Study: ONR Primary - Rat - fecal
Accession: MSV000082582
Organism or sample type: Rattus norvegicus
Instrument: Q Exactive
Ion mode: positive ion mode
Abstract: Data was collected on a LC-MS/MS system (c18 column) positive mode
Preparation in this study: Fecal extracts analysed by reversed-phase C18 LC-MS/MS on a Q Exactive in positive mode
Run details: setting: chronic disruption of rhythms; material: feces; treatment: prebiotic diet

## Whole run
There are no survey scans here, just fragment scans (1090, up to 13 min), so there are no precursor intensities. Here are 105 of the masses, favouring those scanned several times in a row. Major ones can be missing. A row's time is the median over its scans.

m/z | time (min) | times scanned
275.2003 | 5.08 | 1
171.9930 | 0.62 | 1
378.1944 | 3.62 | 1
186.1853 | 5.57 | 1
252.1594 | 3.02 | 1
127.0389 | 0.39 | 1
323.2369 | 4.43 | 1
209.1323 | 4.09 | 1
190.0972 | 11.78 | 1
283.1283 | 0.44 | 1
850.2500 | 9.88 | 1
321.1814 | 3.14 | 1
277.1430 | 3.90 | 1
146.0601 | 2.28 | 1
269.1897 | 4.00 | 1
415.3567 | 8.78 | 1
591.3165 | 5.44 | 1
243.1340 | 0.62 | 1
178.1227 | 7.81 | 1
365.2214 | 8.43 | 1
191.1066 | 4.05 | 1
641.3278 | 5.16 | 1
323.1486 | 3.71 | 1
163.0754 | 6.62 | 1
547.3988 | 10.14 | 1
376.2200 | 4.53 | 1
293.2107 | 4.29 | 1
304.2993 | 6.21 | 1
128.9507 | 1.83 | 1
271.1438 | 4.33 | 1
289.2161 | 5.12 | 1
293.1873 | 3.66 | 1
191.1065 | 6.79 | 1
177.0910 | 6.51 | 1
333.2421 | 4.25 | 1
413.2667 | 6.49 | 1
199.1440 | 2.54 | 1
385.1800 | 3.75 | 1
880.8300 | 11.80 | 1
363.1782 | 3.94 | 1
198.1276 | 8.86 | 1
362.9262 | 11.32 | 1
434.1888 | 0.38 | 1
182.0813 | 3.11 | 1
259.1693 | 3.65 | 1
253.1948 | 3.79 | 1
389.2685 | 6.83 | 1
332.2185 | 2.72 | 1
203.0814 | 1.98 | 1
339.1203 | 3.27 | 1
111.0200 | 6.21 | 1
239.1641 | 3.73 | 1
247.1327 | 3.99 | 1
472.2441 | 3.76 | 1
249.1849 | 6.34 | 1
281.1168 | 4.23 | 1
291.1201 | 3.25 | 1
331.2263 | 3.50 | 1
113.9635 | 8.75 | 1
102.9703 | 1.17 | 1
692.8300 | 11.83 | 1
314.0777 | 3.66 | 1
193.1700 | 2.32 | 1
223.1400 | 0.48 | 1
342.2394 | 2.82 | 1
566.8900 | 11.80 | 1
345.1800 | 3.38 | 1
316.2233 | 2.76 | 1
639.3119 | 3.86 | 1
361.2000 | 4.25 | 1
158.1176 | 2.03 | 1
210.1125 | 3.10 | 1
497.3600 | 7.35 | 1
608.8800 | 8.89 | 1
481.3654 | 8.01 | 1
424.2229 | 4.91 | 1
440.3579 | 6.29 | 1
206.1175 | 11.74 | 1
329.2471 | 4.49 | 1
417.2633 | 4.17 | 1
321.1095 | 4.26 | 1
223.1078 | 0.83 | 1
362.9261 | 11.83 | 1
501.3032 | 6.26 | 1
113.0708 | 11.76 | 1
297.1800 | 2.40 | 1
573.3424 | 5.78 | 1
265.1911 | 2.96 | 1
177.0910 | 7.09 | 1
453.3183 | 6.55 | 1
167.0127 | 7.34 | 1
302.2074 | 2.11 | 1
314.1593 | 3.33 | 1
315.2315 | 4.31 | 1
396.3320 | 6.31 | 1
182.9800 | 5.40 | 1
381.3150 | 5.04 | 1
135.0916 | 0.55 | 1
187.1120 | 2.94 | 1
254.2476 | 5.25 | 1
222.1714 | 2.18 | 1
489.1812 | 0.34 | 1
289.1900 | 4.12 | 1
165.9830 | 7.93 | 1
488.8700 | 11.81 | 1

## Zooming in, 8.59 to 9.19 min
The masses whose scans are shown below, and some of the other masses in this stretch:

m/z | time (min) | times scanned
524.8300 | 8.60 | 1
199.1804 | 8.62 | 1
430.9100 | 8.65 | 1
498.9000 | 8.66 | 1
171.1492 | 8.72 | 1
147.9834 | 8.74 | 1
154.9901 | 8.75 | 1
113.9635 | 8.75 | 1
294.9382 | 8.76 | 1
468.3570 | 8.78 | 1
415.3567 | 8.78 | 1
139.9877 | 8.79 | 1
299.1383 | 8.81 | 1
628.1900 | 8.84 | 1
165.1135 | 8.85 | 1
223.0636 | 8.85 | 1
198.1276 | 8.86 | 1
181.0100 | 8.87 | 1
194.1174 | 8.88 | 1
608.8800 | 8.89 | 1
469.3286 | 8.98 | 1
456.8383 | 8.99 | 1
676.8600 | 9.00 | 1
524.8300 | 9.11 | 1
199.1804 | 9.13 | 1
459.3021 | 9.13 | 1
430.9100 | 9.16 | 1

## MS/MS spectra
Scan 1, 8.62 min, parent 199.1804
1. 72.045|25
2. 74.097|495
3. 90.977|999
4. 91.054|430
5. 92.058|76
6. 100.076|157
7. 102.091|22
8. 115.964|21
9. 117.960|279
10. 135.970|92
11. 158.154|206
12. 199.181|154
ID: Best ion formula, uncertain: C11H23N2O+. Estimated probability 0.61. Class: Organic carbonic acids and derivatives.
Candidates for C11H22N2O [M+H]+, with the chance of each: 0.49 3-cyclohexyl-1,1-diethylurea, CCN(CC)C(=O)NC1CCCCC1; 0.51 none of these
Peaks: 74.097 C4H12N+ (loss of C7H11NO); 91.054 C7H7+; 100.076 C5H10NO+ (loss of C6H13N); 158.154 C9H20NO+ (loss of C2H3N); 199.181 C11H23N2O+ (precursor)

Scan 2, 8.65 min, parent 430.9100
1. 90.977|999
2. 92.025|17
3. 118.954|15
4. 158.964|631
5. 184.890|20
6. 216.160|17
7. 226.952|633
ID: Reads as salt cluster ion. Estimated probability 0.80.

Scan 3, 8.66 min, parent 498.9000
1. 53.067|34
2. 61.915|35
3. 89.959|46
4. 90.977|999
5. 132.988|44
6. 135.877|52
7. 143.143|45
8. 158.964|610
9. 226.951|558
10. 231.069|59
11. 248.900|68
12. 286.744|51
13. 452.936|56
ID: Reads as salt cluster ion. Estimated probability 0.96.

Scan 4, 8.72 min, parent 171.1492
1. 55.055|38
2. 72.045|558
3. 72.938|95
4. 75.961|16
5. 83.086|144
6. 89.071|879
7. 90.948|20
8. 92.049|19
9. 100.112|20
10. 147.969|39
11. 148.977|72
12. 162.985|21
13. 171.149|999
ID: [M+H]+ of C9H18N2O; best candidate, uncertain: 3-Cyclohexyl-1,1-dimethylurea, CN(C)C(=O)NC1CCCCC1. Estimated probability 0.59.
Candidates for C9H18N2O [M+H]+, with the chance of each: 0.59 3-Cyclohexyl-1,1-dimethylurea, CN(C)C(=O)NC1CCCCC1; 0.41 none of these
Peaks: 55.055 C4H7+ (loss of C5H12N2O); 72.045 C3H6NO+ (loss of C6H13N); 83.086 C6H11+ (loss of C3H8N2O); 89.071 C3H9N2O+ (loss of C6H10); 171.149 C9H19N2O+ (precursor)

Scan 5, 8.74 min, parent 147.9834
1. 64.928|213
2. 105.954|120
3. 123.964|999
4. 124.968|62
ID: Reads as inorganic or metal-containing ion. Estimated probability 0.80.

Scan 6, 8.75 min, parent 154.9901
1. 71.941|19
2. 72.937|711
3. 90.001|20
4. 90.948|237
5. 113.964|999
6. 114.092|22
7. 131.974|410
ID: Reads as inorganic or metal-containing ion. Estimated probability 0.80.

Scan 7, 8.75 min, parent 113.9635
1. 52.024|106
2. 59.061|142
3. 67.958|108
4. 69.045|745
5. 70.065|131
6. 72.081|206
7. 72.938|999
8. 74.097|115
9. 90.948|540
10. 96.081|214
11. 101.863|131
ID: Reads as iron adduct ion (FeC2H4NO+). This scan alone may not settle the call. Estimated probability 0.95.

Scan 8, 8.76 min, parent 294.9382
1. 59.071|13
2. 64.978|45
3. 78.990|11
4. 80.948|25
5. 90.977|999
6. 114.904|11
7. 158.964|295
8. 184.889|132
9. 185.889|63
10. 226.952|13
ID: Reads as salt cluster ion. Estimated probability 0.80.

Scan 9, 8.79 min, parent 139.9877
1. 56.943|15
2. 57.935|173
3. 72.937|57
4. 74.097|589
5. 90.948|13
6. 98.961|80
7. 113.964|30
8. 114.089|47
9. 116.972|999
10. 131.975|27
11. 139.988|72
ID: Reads as inorganic or metal-containing ion. This scan alone may not settle the call. Estimated probability 0.78.

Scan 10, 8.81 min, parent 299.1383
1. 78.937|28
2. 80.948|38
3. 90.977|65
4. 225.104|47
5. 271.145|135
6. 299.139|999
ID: Best ion formula, uncertain: C17H19N2O3+. This scan alone may not settle the call.

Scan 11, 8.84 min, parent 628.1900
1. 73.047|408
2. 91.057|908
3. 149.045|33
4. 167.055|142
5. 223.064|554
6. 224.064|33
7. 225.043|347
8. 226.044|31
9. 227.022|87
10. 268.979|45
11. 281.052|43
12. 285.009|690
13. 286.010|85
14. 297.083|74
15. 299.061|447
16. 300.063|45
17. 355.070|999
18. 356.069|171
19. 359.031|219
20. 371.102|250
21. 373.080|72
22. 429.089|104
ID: Reads as siloxane background ion. Estimated probability 0.95.

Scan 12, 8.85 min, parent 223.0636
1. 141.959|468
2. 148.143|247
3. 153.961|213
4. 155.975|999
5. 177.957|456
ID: Reads as inorganic or metal-containing ion. This scan alone may not settle the call. Estimated probability 0.78.

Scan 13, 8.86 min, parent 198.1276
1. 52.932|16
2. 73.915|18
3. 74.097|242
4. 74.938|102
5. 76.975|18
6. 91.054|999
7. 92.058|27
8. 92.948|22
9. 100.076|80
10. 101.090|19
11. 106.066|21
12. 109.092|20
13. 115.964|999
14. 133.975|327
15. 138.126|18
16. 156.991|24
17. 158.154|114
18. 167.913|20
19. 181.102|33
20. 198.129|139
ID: The ion is C14H16N+. Some main peaks are unassigned, so the spectrum may be mixed.

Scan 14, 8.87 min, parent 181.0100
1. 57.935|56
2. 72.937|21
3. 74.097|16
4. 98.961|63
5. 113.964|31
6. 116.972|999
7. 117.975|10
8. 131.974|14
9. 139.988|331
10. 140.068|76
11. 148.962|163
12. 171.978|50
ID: Reads as inorganic or metal-containing ion. Estimated probability 0.80.

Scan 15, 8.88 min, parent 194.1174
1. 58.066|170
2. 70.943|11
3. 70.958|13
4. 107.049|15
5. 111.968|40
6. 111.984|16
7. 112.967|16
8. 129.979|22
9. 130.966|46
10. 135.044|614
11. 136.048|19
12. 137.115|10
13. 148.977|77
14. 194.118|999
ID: The ion is C11H16NO2+. This scan alone may not settle the call. Estimated probability 0.97.
Candidates for C11H16NO2 [M]+, with the chance of each: 0.47 (4-carboxyphenyl)methyl-trimethylazanium, C[N+](C)(C)Cc1ccc(C(=O)O)cc1; 0.53 none of these
Peaks: 58.066 C3H8N+ (loss of C8H8O2); 135.044 C8H7O2+ (loss of C3H9N); 194.118 C11H16NO2+ (precursor)

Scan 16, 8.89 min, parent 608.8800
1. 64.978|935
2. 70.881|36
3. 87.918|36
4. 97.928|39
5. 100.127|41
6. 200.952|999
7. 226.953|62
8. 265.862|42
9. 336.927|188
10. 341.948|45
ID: Reads as inorganic or metal-containing ion. Estimated probability 0.80.

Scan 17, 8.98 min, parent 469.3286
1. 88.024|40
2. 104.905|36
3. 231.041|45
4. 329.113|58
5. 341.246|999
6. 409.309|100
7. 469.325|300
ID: Neutral losses: C2H4O2 to 409.309. Candidate ion formulas, none certain: C23H50O7P+ 0.27. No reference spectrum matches.

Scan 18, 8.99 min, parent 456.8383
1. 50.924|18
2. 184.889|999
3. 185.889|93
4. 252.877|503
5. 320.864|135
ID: Reads as inorganic or metal-containing ion. Estimated probability 0.80.

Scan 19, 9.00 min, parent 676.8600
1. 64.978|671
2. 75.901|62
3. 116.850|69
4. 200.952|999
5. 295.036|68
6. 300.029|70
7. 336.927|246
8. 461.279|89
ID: Reads as inorganic or metal-containing ion. Estimated probability 0.80.

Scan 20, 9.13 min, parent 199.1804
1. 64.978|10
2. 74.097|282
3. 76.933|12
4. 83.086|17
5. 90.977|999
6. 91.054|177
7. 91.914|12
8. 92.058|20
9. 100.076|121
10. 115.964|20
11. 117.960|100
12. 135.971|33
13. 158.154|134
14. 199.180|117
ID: Best ion formula, uncertain: C11H23N2O+. Some main peaks are unassigned, so the spectrum may be mixed.

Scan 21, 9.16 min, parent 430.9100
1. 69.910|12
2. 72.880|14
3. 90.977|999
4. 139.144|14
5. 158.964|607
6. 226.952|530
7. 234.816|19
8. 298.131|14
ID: Reads as salt cluster ion. Estimated probability 0.80.

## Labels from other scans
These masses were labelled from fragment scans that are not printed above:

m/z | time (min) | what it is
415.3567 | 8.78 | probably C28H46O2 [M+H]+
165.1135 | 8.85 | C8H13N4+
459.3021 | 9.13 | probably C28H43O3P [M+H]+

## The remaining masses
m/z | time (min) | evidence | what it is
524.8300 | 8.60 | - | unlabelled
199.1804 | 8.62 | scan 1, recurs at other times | tentatively C11H23N2O+ (perhaps background, or a peak's tail)
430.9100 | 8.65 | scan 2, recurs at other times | probably a salt cluster ion (perhaps background, or a peak's tail)
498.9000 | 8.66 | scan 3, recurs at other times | probably a salt cluster ion (perhaps background, or a peak's tail)
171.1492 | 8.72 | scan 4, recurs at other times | tentatively 3-Cyclohexyl-1,1-dimethylurea, C9H18N2O [M+H]+ (perhaps background, or a peak's tail)
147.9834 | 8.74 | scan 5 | probably an inorganic or metal-containing ion
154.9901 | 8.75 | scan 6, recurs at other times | probably an inorganic or metal-containing ion (perhaps background, or a peak's tail)
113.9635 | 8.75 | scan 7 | probably an iron adduct ion
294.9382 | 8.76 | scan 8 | probably a salt cluster ion
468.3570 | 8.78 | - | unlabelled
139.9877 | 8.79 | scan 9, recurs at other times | probably an inorganic or metal-containing ion (perhaps background, or a peak's tail)
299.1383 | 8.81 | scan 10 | tentatively C17H19N2O3+
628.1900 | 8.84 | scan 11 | probably a siloxane background ion
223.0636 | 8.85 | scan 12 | probably an inorganic or metal-containing ion
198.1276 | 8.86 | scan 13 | probably C14H16N+ (the spectrum may be mixed)
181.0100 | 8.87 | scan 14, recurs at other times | probably an inorganic or metal-containing ion (perhaps background, or a peak's tail)
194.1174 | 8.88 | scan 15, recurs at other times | probably C11H16NO2+ (perhaps background, or a peak's tail)
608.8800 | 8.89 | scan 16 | probably an inorganic or metal-containing ion
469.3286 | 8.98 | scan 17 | unlabelled
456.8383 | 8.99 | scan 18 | probably an inorganic or metal-containing ion
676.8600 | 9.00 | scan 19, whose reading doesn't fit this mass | unlabelled
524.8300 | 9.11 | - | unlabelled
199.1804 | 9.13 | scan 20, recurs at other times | tentatively C11H23N2O+ (the spectrum may be mixed) (perhaps background, or a peak's tail)
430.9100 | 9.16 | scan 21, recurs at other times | probably a salt cluster ion (perhaps background, or a peak's tail)